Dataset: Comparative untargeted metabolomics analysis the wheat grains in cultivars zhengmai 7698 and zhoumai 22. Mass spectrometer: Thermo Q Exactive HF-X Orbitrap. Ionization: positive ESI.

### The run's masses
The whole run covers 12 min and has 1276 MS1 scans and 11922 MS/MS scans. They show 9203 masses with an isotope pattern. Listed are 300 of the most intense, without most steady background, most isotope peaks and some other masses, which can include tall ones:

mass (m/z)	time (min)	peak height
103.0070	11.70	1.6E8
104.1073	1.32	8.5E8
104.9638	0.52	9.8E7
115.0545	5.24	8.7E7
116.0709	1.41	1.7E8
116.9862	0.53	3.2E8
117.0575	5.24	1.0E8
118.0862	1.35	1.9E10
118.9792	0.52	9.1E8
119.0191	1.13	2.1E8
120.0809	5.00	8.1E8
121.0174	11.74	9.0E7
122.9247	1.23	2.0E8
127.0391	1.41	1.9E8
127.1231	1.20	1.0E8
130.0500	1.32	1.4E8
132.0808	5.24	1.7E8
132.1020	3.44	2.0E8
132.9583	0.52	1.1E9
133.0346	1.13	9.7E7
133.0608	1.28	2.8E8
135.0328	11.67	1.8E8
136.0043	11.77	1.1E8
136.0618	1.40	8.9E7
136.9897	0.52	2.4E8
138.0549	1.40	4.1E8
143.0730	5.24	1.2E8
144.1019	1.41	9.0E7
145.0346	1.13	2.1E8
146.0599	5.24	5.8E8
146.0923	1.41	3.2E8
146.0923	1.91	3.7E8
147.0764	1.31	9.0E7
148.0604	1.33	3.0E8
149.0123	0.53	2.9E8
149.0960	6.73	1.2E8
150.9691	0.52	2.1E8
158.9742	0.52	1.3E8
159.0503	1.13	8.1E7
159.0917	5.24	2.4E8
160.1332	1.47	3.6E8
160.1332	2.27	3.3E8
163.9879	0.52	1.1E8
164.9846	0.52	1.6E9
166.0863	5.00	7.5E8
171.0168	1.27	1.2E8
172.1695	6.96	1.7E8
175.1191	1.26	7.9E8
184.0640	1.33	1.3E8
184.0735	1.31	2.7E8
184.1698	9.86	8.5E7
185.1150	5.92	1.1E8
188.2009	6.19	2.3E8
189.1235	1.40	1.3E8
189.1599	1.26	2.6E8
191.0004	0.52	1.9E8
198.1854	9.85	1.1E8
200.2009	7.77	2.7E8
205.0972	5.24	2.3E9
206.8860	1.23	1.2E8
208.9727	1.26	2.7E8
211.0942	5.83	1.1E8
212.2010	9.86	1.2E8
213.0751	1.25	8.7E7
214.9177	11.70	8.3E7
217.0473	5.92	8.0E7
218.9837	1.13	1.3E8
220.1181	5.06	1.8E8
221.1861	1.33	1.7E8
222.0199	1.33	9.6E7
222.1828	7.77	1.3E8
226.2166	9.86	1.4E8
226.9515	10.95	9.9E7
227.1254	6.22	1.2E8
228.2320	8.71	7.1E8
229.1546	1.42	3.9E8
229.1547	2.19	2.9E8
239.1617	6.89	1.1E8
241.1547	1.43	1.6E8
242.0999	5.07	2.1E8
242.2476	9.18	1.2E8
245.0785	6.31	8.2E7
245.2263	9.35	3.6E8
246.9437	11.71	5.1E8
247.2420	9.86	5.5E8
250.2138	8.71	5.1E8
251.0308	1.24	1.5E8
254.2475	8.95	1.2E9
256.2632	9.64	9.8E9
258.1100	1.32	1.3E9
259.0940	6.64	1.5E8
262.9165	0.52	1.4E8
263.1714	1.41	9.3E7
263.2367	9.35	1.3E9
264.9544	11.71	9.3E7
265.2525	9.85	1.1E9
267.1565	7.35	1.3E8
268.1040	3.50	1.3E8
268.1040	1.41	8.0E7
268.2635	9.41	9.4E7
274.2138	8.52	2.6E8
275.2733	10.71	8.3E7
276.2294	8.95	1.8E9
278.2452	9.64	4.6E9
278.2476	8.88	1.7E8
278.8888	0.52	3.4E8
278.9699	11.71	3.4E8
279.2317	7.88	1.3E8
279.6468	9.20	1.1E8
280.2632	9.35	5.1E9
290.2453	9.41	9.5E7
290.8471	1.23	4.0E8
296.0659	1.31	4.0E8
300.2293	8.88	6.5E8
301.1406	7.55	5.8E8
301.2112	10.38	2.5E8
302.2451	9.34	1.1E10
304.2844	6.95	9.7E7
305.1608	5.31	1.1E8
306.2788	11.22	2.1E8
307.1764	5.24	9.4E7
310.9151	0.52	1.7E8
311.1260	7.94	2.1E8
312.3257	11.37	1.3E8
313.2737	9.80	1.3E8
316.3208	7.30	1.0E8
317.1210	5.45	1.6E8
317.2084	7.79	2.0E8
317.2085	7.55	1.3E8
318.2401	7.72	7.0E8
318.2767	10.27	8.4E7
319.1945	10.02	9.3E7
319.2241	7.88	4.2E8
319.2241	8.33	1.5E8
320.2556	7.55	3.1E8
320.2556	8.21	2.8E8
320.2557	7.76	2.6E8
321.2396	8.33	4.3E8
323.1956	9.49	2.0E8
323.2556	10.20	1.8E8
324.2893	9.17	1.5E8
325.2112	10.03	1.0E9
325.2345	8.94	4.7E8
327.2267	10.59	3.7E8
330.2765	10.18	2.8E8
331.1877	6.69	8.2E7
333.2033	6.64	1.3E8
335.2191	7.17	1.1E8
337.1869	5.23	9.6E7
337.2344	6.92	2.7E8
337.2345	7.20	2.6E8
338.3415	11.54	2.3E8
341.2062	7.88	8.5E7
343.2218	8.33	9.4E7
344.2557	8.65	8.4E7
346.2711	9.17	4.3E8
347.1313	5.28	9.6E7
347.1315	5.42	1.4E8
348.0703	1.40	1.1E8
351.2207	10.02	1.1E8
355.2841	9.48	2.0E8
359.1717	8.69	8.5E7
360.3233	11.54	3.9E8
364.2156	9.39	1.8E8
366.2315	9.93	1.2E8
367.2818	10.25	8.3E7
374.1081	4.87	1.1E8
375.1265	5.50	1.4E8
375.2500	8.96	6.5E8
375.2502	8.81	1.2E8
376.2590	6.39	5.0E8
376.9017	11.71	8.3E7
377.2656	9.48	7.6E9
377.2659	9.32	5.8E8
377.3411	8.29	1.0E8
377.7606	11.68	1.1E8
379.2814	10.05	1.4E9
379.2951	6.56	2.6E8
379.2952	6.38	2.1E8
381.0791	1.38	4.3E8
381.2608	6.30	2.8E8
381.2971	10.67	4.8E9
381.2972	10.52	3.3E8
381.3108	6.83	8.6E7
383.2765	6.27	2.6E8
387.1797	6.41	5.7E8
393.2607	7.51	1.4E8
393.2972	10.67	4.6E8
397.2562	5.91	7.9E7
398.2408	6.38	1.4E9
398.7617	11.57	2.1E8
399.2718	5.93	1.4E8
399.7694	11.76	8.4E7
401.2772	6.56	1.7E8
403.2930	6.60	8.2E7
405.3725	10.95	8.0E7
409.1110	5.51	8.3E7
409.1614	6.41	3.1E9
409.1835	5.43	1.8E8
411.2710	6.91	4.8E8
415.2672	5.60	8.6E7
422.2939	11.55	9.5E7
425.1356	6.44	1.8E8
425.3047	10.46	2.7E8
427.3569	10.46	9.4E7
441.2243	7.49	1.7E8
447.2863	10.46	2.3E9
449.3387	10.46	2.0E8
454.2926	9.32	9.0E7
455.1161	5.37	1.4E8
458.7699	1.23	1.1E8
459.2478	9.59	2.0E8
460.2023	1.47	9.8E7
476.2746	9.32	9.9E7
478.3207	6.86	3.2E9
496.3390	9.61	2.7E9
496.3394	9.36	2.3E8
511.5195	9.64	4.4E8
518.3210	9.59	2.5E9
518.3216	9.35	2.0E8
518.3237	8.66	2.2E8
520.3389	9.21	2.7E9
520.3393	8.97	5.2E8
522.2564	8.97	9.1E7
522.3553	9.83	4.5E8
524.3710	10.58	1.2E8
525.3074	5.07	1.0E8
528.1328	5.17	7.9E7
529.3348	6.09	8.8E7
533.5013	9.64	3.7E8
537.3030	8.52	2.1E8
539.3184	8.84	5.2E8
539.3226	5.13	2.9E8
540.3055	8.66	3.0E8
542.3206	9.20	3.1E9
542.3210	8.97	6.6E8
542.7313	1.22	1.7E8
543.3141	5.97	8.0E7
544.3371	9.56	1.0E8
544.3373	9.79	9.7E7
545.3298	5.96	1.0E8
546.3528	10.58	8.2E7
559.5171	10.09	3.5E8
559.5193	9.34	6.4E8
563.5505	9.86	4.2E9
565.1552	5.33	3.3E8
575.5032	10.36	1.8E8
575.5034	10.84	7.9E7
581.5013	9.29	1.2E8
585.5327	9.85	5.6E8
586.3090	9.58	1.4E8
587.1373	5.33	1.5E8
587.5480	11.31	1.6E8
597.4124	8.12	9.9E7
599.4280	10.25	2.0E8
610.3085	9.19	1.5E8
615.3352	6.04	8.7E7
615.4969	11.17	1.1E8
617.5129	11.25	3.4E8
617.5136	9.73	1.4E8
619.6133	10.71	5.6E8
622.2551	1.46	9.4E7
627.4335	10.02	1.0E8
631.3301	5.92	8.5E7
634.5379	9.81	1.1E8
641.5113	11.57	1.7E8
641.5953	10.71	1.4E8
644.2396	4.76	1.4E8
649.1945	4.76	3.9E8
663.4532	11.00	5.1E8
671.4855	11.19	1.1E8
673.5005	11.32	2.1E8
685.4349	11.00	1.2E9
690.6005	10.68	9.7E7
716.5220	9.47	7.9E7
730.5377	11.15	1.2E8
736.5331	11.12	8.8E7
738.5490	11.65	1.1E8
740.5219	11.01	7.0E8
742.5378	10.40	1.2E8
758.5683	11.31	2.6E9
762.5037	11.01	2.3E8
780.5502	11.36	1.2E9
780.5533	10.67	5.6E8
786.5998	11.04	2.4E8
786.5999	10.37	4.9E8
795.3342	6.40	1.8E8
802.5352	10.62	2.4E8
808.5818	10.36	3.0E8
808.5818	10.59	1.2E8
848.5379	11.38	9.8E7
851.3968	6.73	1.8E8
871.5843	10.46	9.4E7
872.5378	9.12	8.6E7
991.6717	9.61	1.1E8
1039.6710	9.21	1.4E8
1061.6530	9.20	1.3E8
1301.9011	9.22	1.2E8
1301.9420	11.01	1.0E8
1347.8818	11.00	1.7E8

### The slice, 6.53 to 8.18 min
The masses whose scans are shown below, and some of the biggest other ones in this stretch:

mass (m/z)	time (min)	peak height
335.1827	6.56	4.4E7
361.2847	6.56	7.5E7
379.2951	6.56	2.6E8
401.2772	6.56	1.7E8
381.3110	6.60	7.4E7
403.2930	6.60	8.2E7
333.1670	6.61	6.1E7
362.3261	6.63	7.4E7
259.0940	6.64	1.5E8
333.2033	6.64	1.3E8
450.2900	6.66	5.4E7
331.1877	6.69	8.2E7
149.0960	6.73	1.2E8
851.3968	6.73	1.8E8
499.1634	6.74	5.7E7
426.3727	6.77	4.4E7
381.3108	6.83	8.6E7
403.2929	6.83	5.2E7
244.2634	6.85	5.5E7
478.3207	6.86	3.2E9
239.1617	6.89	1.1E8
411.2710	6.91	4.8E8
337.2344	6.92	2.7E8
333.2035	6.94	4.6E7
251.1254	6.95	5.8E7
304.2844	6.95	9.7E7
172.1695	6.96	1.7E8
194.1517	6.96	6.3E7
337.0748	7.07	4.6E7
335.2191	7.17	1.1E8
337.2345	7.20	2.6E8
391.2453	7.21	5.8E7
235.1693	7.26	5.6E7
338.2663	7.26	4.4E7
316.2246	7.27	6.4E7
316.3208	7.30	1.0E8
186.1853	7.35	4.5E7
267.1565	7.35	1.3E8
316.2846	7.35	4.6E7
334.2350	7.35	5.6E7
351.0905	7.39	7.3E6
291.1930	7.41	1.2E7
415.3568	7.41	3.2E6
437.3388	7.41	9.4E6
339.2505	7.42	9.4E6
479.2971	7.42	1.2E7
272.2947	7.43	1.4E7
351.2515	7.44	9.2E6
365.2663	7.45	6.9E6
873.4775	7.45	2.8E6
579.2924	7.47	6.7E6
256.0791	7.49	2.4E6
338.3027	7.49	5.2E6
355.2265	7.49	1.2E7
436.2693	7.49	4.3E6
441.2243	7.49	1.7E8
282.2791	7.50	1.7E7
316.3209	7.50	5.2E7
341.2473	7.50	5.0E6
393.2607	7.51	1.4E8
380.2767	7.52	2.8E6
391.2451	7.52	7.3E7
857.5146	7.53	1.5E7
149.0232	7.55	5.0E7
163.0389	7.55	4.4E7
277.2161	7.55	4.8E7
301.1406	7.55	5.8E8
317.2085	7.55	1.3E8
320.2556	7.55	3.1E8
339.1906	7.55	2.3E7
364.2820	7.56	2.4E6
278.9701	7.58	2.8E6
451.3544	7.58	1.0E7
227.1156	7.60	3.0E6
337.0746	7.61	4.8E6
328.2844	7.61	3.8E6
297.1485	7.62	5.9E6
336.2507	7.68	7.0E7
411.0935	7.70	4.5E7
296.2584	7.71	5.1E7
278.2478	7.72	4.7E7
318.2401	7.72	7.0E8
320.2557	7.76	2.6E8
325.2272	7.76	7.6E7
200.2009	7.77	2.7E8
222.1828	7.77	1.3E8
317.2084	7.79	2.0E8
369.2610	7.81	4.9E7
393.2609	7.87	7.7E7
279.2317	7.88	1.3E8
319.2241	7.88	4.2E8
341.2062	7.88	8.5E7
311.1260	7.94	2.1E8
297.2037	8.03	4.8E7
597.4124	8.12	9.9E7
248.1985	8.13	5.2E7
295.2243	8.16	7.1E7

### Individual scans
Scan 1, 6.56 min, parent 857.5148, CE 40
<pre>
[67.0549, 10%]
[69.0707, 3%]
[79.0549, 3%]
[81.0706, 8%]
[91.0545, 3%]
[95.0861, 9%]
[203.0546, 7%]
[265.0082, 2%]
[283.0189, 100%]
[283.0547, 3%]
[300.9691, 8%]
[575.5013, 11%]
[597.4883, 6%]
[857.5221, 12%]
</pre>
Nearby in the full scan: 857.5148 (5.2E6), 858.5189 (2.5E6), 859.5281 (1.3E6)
C43H79NaO13P+; most likely C43H79O13P as [M+Na]+. No structure assigned. Estimated probability 0.91. Likely class: Glycerophospholipids.
Annotated peaks: 857.5221 = precursor; 575.5013 = C35H68NaO4+; 283.0189 = C6H13NaO9P+; 95.0861 = C7H11+; 81.0706 = C6H9+; 67.0549 = C5H7+

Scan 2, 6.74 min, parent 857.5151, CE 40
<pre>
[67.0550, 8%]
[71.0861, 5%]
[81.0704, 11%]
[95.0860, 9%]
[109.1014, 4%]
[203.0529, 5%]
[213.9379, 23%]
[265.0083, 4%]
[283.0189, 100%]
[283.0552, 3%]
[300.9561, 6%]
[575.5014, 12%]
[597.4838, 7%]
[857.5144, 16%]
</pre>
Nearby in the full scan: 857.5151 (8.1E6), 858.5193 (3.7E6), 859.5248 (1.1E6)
C43H79NaO13P+; most likely C43H79O13P as [M+Na]+. No structure assigned. Estimated probability 0.91. Likely class: Glycerophospholipids. This scan alone may not settle the call.
Annotated peaks: 857.5144 = precursor; 575.5014 = C35H68NaO4+; 283.0189 = C6H13NaO9P+; 265.0083 = C6H11NaO8P+; 203.0529 = C6H12NaO6+; 109.1014 = C8H13+; 95.0860 = C7H11+; 81.0704 = C6H9+; 71.0861 = C5H11+; 67.0550 = C5H7+

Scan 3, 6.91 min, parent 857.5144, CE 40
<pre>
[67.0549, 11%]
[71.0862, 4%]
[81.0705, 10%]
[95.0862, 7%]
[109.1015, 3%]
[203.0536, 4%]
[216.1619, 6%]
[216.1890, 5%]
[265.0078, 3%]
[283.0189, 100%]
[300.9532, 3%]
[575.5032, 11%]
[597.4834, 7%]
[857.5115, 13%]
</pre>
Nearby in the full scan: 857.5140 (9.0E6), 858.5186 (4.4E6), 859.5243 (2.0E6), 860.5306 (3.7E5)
C43H79NaO13P+; most likely C43H79O13P as [M+Na]+. No structure assigned. Estimated probability 0.97. Likely class: Glycerophospholipids.
Annotated peaks: 857.5115 = precursor; 283.0189 = C6H13NaO9P+; 95.0862 = C7H11+; 81.0705 = C6H9+; 71.0862 = C5H11+; 67.0549 = C5H7+

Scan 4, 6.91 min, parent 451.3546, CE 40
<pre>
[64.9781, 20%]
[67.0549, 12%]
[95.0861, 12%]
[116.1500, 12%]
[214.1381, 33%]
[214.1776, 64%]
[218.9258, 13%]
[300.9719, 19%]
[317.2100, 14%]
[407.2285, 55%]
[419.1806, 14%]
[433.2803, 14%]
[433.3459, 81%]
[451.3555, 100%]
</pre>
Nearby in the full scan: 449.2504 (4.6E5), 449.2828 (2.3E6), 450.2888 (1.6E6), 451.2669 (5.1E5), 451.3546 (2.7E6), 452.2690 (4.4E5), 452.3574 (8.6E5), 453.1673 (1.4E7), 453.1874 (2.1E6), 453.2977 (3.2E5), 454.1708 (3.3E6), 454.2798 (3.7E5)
Losses from the precursor: H2O to 433.3459. By mass alone: 95.0861 C7H11+, 67.0549 C5H7+. No confident formula. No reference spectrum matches.

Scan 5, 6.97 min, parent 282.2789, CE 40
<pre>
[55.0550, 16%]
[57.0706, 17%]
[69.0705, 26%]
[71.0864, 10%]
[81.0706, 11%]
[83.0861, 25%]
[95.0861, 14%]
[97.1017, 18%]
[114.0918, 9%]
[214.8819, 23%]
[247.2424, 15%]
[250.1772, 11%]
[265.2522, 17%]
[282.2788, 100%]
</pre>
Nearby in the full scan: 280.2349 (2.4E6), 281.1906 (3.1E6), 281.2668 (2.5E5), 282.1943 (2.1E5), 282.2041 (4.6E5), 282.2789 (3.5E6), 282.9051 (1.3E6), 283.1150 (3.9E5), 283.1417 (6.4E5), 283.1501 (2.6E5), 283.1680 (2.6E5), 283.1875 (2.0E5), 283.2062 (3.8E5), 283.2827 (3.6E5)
Composition C18H36NO+; not identified further. Estimated probability 0.98. Likely class: Fatty Acyls.
Annotated peaks: 282.2788 = precursor; 247.2424 = C18H31+ (loss of H2O + NH3); 114.0918 = C6H12NO+; 97.1017 = C7H13+; 95.0861 = C7H11+; 83.0861 = C6H11+; 81.0706 = C6H9+; 71.0864 = C5H11+; 69.0705 = C5H9+; 57.0706 = C4H9+; 55.0550 = C4H7+

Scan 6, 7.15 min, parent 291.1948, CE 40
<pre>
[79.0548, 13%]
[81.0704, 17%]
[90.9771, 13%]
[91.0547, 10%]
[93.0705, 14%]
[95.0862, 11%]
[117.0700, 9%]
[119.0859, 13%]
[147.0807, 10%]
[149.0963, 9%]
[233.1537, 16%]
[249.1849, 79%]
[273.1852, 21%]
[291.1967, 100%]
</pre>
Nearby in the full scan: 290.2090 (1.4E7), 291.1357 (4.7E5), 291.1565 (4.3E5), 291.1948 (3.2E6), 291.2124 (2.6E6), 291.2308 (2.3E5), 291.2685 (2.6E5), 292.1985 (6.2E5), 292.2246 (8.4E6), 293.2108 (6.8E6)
Composition C18H27O3+; not identified further. Estimated probability 0.95.
Annotated peaks: 291.1967 = precursor; 273.1852 = C18H25O2+ (loss of H2O); 249.1849 = C16H25O2+ (loss of C2H2O); 233.1537 = C15H21O2+ (loss of C3H6O); 149.0963 = C10H13O+; 147.0807 = C10H11O+; 119.0859 = C9H11+; 117.0700 = C9H9+; 95.0862 = C7H11+; 93.0705 = C7H9+; 91.0547 = C7H7+; 81.0704 = C6H9+; 79.0548 = C6H7+

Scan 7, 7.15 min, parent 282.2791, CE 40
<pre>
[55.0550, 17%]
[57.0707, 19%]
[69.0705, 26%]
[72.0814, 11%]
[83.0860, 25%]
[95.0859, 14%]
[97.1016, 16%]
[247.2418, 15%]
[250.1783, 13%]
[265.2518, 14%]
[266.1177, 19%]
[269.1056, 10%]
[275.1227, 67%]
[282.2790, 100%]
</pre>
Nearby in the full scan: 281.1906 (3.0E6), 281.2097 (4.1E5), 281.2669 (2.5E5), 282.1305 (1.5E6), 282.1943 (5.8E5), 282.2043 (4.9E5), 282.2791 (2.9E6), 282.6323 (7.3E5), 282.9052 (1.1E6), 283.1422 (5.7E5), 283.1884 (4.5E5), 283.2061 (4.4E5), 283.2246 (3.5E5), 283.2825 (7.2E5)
Composition C18H36NO+; not identified further. Estimated probability 1.00. Likely class: Fatty Acyls. The spectrum may be mixed.
Annotated peaks: 282.2790 = precursor; 247.2418 = C18H31+ (loss of H2O + NH3); 97.1016 = C7H13+; 95.0859 = C7H11+; 83.0860 = C6H11+; 72.0814 = C4H10N+; 69.0705 = C5H9+; 57.0707 = C4H9+; 55.0550 = C4H7+

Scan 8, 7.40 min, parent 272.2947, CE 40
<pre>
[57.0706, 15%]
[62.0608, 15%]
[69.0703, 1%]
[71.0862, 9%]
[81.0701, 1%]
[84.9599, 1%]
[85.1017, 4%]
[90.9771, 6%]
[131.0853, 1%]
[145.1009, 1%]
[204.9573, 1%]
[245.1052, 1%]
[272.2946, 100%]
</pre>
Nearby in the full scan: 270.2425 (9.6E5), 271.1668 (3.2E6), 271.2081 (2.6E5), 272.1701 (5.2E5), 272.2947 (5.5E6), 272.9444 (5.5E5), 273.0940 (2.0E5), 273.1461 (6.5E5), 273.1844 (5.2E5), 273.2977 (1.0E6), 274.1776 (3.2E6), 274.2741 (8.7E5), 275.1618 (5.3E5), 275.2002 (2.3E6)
Composition C17H38NO+; not identified further. Estimated probability 1.00.
Annotated peaks: 272.2946 = precursor; 85.1017 = C6H13+; 81.0701 = C6H9+; 71.0862 = C5H11+; 62.0608 = C2H8NO+; 57.0706 = C4H9+

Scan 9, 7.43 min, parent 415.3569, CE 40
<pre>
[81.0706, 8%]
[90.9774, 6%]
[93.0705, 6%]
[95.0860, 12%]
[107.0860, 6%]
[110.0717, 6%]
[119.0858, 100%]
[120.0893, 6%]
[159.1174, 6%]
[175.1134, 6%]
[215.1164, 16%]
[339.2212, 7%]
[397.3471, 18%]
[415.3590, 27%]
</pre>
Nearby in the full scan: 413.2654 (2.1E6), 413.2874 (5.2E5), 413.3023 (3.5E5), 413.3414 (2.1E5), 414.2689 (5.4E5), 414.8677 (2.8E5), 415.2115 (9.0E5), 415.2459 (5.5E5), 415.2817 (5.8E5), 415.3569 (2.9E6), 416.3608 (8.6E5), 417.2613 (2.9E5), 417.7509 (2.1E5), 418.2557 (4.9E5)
Composition C28H47O2+; not identified further. Estimated probability 0.99.
Annotated peaks: 415.3590 = precursor; 397.3471 = C28H45O+ (loss of H2O); 159.1174 = C12H15+; 119.0858 = C9H11+; 107.0860 = C8H11+; 95.0860 = C7H11+; 93.0705 = C7H9+; 81.0706 = C6H9+

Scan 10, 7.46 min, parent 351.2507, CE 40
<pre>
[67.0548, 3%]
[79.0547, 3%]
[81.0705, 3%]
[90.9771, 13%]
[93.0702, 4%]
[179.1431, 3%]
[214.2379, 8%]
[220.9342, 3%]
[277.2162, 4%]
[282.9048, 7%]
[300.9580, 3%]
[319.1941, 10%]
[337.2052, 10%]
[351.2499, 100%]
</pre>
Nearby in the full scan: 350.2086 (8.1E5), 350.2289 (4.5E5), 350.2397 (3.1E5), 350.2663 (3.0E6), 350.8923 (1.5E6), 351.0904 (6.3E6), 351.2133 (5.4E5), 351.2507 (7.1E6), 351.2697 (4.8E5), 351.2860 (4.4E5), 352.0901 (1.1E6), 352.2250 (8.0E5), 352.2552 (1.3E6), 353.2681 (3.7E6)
By mass alone: 93.0702 C7H9+, 81.0705 C6H9+, 79.0547 C6H7+, 67.0548 C5H7+. No confident formula. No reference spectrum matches. The spectrum may be mixed.

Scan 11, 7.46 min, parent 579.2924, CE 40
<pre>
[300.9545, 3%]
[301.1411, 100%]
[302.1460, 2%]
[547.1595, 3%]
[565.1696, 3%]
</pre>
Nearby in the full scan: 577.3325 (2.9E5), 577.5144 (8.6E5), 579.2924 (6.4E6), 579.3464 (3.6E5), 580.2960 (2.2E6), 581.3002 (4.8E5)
Composition C32H44NaO8+; not identified further. Estimated probability 0.91.
Annotated peaks: 301.1411 = C16H22NaO4+

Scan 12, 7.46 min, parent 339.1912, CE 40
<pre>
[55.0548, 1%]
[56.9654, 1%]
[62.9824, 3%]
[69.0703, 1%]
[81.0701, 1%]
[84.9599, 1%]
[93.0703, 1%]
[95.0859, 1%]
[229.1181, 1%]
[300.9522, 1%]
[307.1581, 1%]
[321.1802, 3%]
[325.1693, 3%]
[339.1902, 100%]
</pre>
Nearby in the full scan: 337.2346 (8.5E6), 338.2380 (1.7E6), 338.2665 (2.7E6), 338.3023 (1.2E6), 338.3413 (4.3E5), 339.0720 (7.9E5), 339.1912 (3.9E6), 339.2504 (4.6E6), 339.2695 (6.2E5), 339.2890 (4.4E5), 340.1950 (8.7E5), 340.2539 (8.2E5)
By mass alone: 95.0859 C7H11+, 93.0703 C7H9+, 81.0701 C6H9+, 69.0703 C5H9+, 55.0548 C4H7+. No confident formula. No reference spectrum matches. The spectrum may be mixed.

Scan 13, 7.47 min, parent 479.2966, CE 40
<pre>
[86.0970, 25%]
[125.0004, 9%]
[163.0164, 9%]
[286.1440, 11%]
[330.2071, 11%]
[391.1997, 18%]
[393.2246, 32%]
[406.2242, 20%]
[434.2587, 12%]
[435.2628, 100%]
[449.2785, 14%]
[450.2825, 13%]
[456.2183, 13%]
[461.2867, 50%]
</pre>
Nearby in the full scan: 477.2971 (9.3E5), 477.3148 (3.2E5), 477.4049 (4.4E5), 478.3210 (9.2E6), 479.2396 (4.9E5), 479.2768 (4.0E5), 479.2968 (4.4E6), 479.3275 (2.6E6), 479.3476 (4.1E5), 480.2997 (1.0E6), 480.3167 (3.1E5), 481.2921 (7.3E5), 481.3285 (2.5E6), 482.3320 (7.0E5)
Losses from the precursor: H2O to 461.2867. By mass alone: 86.0970 C5H12N+. No confident formula. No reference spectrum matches.

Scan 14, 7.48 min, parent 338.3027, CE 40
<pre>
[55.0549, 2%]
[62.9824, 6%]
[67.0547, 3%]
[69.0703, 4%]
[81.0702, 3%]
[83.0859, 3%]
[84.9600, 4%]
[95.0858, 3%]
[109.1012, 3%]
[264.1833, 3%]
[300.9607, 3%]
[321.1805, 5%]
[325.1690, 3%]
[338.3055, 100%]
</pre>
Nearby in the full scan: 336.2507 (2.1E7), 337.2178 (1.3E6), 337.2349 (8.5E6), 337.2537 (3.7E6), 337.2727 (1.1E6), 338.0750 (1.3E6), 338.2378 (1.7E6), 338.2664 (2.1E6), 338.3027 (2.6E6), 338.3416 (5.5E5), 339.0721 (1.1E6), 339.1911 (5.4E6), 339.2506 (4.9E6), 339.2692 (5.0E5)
Composition C19H41NNaO2+; not identified further. This ion alone may not settle the call. The spectrum may be mixed.

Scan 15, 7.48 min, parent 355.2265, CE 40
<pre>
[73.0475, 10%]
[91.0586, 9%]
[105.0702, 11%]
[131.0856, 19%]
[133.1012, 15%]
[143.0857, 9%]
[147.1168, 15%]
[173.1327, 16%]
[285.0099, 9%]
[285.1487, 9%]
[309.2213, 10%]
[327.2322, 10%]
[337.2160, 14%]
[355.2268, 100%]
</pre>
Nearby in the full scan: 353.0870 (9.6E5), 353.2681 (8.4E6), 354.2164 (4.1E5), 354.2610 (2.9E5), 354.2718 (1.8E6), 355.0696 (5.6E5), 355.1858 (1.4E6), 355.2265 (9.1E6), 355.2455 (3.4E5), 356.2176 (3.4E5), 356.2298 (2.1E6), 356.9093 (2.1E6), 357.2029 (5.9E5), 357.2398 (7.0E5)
Composition C23H31O3+; not identified further. Estimated probability 0.99.
Annotated peaks: 355.2268 = precursor; 337.2160 = C23H29O2+ (loss of H2O); 327.2322 = C22H31O2+ (loss of CO); 309.2213 = C22H29O+ (loss of CH2O2); 285.1487 = C18H21O3+ (loss of C5H10); 173.1327 = C13H17+; 147.1168 = C11H15+; 143.0857 = C11H11+; 133.1012 = C10H13+; 131.0856 = C10H11+; 105.0702 = C8H9+

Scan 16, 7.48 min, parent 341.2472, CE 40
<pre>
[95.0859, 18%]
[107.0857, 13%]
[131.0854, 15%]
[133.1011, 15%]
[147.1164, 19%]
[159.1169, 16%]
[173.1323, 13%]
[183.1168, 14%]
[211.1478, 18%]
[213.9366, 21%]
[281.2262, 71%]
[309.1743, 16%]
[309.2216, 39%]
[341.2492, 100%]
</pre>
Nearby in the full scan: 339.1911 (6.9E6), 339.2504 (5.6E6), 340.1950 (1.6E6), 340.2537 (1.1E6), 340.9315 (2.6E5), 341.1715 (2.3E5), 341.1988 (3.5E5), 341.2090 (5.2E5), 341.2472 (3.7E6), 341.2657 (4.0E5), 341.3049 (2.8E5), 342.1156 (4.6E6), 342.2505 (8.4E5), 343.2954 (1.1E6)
Composition C23H33O2+; not identified further. Estimated probability 1.00.
Annotated peaks: 341.2492 = precursor; 309.2216 = C22H29O+ (loss of CH4O); 281.2262 = C21H29+ (loss of C2H4O2); 211.1478 = C16H19+; 183.1168 = C14H15+; 173.1323 = C13H17+; 159.1169 = C12H15+; 147.1164 = C11H15+; 133.1011 = C10H13+; 131.0854 = C10H11+; 107.0857 = C8H11+; 95.0859 = C7H11+

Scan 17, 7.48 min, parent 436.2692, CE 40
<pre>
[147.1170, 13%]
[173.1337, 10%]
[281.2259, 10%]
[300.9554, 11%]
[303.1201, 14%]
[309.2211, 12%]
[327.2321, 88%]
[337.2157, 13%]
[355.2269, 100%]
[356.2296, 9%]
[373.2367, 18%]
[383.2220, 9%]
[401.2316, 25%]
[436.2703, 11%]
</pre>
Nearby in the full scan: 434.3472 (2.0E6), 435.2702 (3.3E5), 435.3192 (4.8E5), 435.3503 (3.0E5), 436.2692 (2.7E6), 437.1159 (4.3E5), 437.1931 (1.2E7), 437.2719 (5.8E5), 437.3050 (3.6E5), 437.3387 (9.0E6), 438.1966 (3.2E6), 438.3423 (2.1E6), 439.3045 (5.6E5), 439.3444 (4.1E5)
C24H38NO6+; most likely C24H34O6 as [M+NH4]+. No structure assigned. Estimated probability 0.95.
Possible structures for C24H34O6 [M+NH4]+ (probability): 0.36 CC(C)C1=CC23CCC4C(C)(C(=O)O)CCCC4(C)C2CC1C(C(=O)O)C3C(=O)O; 0.06 CC(C)C1=CC23CCC4C(C)(C(=O)O)CCCC4(C)C2CC1C(OC=O)C3C(=O)O; 0.04 CC(C)C12C=C3C(CC4C(C)(C(=O)O)CCCC4(C)C3CC1)C(C(=O)O)C2C(=O)O; 0.54 none of these
Annotated peaks: 436.2703 = precursor; 383.2220 = C24H31O4+ (loss of 2 H2O + NH3); 355.2269 = C23H31O3+; 327.2321 = C22H31O2+; 309.2211 = C22H29O+; 173.1337 = C13H17+; 147.1170 = C11H15+

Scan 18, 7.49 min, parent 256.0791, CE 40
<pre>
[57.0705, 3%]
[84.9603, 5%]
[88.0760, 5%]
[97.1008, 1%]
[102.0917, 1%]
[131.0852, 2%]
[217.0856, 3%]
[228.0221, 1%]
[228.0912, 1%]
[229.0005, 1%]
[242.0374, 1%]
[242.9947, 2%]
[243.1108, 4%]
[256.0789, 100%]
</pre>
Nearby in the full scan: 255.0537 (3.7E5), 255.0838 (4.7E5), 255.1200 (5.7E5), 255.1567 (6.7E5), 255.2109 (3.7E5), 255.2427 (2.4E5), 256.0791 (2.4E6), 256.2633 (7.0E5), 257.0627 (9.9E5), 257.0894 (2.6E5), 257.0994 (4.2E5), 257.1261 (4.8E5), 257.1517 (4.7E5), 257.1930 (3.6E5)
By mass alone: 102.0917 C5H12NO+, 88.0760 C4H10NO+, 57.0705 C4H9+. No confident formula. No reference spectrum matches.

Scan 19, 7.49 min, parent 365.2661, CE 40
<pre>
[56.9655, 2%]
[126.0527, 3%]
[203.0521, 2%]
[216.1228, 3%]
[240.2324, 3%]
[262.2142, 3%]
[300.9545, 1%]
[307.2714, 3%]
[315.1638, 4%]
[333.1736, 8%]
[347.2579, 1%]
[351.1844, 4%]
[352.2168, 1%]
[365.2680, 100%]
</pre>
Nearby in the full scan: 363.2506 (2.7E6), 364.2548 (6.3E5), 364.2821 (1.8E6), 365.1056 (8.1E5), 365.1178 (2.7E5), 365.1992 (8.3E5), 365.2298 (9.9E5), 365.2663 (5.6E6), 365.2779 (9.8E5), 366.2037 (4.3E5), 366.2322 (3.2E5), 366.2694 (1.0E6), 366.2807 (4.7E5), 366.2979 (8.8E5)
Tentative composition C20H38NaO4+. This spectrum alone may not be enough to confirm it.

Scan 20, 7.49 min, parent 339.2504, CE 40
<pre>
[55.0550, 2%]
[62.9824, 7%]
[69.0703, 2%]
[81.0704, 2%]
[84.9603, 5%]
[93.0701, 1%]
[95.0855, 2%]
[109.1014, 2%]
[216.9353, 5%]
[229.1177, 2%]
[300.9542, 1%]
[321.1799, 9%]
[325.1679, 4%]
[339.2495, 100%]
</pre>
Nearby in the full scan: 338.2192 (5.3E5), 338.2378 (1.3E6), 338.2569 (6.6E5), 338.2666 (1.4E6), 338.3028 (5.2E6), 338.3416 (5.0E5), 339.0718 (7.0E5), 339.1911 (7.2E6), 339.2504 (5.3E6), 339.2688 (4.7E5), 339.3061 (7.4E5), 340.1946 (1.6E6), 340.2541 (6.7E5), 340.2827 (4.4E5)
By mass alone: 109.1014 C8H13+, 95.0855 C7H11+, 93.0701 C7H9+, 81.0704 C6H9+, 69.0703 C5H9+, 55.0550 C4H7+. No confident formula. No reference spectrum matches. The spectrum may be mixed.

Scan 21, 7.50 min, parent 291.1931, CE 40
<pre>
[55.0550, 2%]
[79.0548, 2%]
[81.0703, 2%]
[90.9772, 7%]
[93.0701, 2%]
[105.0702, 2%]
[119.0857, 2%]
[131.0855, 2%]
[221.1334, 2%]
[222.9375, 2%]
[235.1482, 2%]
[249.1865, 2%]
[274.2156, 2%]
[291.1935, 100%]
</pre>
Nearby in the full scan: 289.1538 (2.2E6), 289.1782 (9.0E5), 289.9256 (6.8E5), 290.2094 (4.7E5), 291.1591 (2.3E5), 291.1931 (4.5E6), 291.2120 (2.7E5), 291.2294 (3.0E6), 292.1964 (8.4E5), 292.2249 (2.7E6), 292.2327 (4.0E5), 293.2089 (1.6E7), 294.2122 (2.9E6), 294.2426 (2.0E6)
By mass alone: 93.0701 C7H9+, 81.0703 C6H9+, 79.0548 C6H7+, 55.0550 C4H7+. No confident formula. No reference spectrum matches.

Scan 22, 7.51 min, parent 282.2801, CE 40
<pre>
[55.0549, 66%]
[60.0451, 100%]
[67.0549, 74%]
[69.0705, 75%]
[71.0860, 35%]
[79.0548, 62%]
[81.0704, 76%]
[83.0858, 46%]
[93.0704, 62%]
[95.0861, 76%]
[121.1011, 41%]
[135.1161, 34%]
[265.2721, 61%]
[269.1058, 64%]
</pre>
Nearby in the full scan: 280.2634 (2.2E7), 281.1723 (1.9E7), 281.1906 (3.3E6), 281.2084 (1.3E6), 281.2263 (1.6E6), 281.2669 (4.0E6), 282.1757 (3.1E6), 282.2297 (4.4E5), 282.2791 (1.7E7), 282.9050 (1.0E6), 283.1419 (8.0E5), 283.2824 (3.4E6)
Tentative composition C18H36NO+. Estimated probability 0.61.
Annotated peaks: 121.1011 = C9H13+; 95.0861 = C7H11+; 93.0704 = C7H9+; 83.0858 = C6H11+; 81.0704 = C6H9+; 79.0548 = C6H7+; 71.0860 = C5H11+; 69.0705 = C5H9+; 67.0549 = C5H7+; 60.0451 = C2H6NO+; 55.0549 = C4H7+

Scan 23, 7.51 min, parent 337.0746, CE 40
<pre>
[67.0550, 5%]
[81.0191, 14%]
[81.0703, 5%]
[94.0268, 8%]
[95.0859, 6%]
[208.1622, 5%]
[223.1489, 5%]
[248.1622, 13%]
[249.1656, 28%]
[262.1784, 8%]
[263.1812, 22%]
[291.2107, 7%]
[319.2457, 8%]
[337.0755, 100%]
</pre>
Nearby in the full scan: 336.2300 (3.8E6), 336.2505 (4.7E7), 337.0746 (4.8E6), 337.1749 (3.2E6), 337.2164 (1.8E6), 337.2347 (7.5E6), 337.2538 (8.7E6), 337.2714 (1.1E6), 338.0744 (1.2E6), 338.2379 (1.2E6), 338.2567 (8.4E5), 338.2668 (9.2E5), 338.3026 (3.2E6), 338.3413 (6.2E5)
By mass alone: 95.0859 C7H11+, 81.0703 C6H9+, 67.0550 C5H7+. No confident formula. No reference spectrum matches. The spectrum may be mixed.

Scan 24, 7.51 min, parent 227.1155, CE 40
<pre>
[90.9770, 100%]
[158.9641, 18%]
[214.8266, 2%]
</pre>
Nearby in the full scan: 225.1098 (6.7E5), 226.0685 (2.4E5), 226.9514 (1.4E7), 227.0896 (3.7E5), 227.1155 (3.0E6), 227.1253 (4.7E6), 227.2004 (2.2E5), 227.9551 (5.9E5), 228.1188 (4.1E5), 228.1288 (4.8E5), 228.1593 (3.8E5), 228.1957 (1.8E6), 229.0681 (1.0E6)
Composition C12H16N2NaO+; not identified further. This ion alone may not settle the call. Much of the strong signal is not assigned to this ion. The spectrum may be mixed.

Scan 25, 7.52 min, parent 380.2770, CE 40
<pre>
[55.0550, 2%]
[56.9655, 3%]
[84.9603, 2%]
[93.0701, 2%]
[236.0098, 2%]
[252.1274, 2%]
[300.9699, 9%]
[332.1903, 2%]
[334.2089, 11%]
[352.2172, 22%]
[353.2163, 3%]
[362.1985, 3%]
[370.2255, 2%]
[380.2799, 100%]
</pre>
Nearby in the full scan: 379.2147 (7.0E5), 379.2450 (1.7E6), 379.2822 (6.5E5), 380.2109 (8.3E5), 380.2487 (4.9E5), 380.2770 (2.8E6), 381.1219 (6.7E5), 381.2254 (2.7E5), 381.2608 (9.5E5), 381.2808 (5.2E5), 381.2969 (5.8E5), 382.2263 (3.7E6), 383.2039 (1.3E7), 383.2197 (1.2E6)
By mass alone: 93.0701 C7H9+, 55.0550 C4H7+. No confident formula. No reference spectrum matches.

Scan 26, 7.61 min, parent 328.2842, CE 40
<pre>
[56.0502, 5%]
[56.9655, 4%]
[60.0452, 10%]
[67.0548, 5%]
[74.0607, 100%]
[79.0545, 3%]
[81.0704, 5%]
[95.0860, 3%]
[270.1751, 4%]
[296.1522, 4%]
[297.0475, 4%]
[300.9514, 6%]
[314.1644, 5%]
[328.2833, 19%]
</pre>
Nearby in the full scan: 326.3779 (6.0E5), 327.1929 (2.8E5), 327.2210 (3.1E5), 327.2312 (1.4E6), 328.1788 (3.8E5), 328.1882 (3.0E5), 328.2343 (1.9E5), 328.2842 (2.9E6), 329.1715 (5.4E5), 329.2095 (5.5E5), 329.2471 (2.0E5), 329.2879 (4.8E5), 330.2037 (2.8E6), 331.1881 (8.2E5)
Composition C19H38NO3+; not identified further. Estimated probability 1.00.
Annotated peaks: 328.2833 = precursor; 81.0704 = C6H9+; 74.0607 = C3H8NO+; 67.0548 = C5H7+; 60.0452 = C2H6NO+; 56.0502 = C3H6N+

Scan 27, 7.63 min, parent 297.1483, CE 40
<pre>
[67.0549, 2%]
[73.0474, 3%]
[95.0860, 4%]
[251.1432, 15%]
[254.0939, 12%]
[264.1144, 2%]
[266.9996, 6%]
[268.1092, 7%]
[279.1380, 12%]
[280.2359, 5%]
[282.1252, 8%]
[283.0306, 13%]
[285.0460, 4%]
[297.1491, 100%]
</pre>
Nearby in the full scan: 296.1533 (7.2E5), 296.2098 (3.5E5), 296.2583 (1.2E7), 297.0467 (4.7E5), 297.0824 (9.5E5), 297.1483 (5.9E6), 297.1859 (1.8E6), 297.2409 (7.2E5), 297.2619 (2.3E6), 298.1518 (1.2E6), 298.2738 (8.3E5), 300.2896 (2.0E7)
Composition C19H21O3+; not identified further. May be an in-source fragment. Estimated probability 1.00.
Annotated peaks: 297.1491 = precursor; 282.1252 = C18H18O3+•; 279.1380 = C19H19O2+ (loss of H2O); 268.1092 = C17H16O3+•; 264.1144 = C18H16O2+•; 254.0939 = C16H14O3+•; 251.1432 = C18H19O+ (loss of CH2O2); 95.0860 = C7H11+; 67.0549 = C5H7+

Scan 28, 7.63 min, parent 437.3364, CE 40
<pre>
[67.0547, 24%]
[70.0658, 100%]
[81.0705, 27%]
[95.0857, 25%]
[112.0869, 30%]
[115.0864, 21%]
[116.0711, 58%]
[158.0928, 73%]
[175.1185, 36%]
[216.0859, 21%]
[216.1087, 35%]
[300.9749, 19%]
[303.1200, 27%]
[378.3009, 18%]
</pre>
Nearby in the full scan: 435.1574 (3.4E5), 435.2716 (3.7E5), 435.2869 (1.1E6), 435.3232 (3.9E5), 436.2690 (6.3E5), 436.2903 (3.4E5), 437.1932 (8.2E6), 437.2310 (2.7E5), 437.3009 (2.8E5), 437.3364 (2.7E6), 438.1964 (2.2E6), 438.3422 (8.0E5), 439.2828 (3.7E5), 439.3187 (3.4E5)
By mass alone: 158.0928 C6H12N3O2+, 116.0711 C5H10NO2+, 115.0864 C5H11N2O+, 112.0869 C5H10N3+, 95.0857 C7H11+, 81.0705 C6H9+, 70.0658 C4H8N+, 67.0547 C5H7+. No confident formula. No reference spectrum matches. The spectrum may be mixed.

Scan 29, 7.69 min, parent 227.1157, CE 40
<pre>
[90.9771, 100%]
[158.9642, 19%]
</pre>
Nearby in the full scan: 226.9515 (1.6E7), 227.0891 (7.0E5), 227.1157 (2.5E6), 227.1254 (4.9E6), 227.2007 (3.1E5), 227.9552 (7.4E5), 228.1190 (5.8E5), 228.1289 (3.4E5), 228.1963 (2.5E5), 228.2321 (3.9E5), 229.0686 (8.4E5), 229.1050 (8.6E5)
Composition C12H16N2NaO+; not identified further. This ion alone may not settle the call. Much of the strong signal is not assigned to this ion. The spectrum may be mixed.

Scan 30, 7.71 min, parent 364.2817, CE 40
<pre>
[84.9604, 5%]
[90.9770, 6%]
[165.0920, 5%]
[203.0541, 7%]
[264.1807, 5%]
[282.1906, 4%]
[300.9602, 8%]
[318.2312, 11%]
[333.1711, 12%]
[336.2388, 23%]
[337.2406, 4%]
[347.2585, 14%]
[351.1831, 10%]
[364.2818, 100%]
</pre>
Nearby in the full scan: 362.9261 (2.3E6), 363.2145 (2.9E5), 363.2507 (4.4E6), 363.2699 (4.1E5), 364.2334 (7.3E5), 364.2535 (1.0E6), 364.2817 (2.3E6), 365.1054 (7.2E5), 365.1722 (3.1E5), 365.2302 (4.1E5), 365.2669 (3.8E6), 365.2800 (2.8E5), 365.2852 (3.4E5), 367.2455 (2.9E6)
No confident formula. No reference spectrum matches.

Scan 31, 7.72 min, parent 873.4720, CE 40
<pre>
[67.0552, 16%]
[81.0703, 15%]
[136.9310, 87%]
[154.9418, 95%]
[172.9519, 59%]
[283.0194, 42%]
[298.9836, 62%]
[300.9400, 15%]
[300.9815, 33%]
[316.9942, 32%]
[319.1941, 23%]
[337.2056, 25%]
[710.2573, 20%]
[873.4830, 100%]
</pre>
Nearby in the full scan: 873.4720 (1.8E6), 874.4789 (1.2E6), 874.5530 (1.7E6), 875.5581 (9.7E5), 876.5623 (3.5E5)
By mass alone: 81.0703 C6H9+. No confident formula. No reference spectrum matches.

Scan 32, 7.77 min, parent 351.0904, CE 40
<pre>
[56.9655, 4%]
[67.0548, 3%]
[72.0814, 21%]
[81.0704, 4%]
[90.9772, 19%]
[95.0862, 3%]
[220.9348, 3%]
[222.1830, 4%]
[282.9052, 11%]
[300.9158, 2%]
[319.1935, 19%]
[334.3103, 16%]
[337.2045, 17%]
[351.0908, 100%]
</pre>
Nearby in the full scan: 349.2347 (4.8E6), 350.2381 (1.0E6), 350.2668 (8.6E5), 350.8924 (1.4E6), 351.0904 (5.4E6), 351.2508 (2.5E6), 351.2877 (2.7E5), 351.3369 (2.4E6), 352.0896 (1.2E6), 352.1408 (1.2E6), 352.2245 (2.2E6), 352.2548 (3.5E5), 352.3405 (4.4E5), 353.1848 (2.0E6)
By mass alone: 95.0862 C7H11+, 81.0704 C6H9+, 72.0814 C4H10N+, 67.0548 C5H7+. No confident formula. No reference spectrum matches. The spectrum may be mixed.

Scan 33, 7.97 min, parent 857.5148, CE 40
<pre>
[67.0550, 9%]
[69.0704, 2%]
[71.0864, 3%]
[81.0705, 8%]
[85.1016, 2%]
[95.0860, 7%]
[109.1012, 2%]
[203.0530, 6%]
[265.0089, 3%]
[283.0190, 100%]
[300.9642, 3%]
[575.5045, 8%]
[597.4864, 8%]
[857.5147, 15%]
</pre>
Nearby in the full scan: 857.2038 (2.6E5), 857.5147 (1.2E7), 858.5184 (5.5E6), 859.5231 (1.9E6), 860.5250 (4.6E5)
C43H79NaO13P+; most likely C43H79O13P as [M+Na]+. No structure assigned. Estimated probability 0.98. Likely class: Glycerophospholipids.
Annotated peaks: 857.5147 = precursor; 283.0190 = C6H13NaO9P+; 203.0530 = C6H12NaO6+; 95.0860 = C7H11+; 81.0705 = C6H9+; 67.0550 = C5H7+

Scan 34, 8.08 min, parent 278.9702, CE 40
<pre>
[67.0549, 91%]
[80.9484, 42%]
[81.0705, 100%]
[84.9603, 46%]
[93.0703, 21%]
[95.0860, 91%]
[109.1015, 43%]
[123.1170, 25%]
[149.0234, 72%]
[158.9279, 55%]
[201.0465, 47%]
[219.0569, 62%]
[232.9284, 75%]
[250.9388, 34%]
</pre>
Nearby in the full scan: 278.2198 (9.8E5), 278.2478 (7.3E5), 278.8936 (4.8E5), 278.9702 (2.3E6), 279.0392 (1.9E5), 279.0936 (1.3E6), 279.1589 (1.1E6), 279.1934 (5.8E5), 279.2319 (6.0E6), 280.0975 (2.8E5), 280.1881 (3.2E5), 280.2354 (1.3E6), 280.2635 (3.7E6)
Losses from the precursor: C2H4 to 250.9388, C2H6O to 232.9284. By mass alone: 67.0549 C5H7+. No confident formula. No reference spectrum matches. The spectrum may be mixed.

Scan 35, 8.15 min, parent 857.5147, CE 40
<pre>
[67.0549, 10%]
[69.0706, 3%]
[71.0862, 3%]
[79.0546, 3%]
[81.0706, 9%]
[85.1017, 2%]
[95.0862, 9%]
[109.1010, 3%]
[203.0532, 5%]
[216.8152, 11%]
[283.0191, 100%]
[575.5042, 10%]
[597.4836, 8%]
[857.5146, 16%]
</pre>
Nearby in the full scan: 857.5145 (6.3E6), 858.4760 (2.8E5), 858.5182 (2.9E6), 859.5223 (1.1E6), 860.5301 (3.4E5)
C43H79NaO13P+; most likely C43H79O13P as [M+Na]+. No structure assigned. Estimated probability 0.90. Likely class: Glycerophospholipids.
Annotated peaks: 857.5146 = precursor; 283.0191 = C6H13NaO9P+; 203.0532 = C6H12NaO6+; 95.0862 = C7H11+; 81.0706 = C6H9+; 67.0549 = C5H7+

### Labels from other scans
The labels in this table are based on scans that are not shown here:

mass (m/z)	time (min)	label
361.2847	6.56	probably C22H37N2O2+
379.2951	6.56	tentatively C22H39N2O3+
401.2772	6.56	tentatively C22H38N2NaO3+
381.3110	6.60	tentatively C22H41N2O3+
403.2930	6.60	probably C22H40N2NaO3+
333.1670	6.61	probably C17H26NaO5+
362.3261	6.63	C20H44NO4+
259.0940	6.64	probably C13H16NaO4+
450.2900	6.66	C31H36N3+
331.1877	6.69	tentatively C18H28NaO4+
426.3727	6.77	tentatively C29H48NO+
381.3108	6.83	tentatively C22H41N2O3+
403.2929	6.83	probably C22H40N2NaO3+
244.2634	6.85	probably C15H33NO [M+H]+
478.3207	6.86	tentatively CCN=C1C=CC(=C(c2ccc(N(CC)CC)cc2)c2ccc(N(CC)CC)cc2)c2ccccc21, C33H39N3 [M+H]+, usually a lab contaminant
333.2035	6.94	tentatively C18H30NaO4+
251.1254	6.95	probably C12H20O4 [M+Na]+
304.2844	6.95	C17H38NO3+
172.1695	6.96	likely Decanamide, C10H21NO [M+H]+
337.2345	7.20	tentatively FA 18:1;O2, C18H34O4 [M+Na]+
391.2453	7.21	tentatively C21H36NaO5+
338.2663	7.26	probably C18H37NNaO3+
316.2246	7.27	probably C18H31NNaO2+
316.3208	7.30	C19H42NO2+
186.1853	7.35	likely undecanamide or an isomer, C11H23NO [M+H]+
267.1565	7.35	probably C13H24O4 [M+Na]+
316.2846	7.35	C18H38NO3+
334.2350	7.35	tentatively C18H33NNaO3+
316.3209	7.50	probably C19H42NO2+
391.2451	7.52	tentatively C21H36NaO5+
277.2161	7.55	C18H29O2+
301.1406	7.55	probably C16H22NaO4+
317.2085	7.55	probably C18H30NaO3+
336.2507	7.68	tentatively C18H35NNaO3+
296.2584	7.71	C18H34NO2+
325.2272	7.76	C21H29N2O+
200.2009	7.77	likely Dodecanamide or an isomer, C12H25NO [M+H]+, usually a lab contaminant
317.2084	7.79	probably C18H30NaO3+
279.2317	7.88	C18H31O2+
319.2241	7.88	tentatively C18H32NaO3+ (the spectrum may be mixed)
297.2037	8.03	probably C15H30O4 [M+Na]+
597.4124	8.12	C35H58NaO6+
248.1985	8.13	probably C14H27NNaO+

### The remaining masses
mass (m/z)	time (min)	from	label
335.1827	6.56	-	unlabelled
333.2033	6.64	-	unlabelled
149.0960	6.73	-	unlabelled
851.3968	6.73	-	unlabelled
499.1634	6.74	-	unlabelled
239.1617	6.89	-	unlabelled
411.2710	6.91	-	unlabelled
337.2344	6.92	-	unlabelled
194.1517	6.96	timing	probably [M+Na]+ of the molecule that gives 172.1695 (likely Decanamide)
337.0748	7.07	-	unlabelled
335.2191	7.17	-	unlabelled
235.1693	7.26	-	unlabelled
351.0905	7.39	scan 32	unlabelled
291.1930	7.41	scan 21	unlabelled
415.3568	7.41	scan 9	C28H47O2+
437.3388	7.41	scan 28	unlabelled
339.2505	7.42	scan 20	unlabelled
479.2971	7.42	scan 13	unlabelled
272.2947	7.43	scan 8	C17H38NO+
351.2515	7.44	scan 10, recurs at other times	unlabelled (perhaps background, or a peak's tail)
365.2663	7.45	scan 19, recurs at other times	tentatively C20H38NaO4+ (perhaps background, or a peak's tail)
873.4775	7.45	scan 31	unlabelled
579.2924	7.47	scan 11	C32H44NaO8+
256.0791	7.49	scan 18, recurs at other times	unlabelled (perhaps background, or a peak's tail)
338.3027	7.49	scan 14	probably C19H41NNaO2+ (the spectrum may be mixed)
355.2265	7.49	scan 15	C23H31O3+
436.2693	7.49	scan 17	probably C24H34O6 [M+NH4]+
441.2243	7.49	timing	probably [M+Na]+ of the molecule that gives 436.2693 (C24H34O6)
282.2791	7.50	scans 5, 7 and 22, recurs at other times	C18H36NO+ (perhaps background, or a peak's tail)
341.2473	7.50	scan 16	C23H33O2+
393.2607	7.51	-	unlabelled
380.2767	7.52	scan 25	unlabelled
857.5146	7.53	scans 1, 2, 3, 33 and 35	probably C43H79O13P [M+Na]+
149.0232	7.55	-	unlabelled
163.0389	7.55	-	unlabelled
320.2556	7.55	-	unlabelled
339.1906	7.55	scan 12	unlabelled
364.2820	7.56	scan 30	unlabelled
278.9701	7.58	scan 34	unlabelled
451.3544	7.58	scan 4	unlabelled
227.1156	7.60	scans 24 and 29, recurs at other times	probably C12H16N2NaO+ (the spectrum may be mixed) (perhaps background, or a peak's tail)
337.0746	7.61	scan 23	unlabelled
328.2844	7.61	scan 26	C19H38NO3+
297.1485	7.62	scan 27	C19H21O3+
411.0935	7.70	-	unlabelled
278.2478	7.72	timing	probably [M+H-H2O]+ of the molecule that gives 296.2584 (C18H33NO2)
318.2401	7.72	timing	probably [M+Na]+ of the molecule that gives 296.2584 (C18H33NO2)
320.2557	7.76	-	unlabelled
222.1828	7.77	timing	probably [M+Na]+ of the molecule that gives 200.2009 (likely Dodecanamide or an isomer), usually a lab contaminant
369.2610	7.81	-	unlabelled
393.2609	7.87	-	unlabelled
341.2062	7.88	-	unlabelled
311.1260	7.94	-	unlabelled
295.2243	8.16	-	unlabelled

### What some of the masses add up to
- At 6.96 min, 2 masses probably come from one molecule, likely Decanamide (C10H21NO): 172.1695 [M+H]+ and 194.1517 [M+Na]+.
- At 7.49 min, 2 masses probably come from one molecule, C24H34O6: 436.2693 [M+NH4]+ and 441.2243 [M+Na]+.
- At 7.71 min, 3 masses probably come from one molecule, C18H33NO2: 296.2584 [M+H]+, 318.2401 [M+Na]+ and 278.2478 [M+H-H2O]+.
- At 7.77 min, 2 masses probably come from one molecule, likely Dodecanamide or an isomer (C12H25NO), usually a lab contaminant: 200.2009 [M+H]+ and 222.1828 [M+Na]+.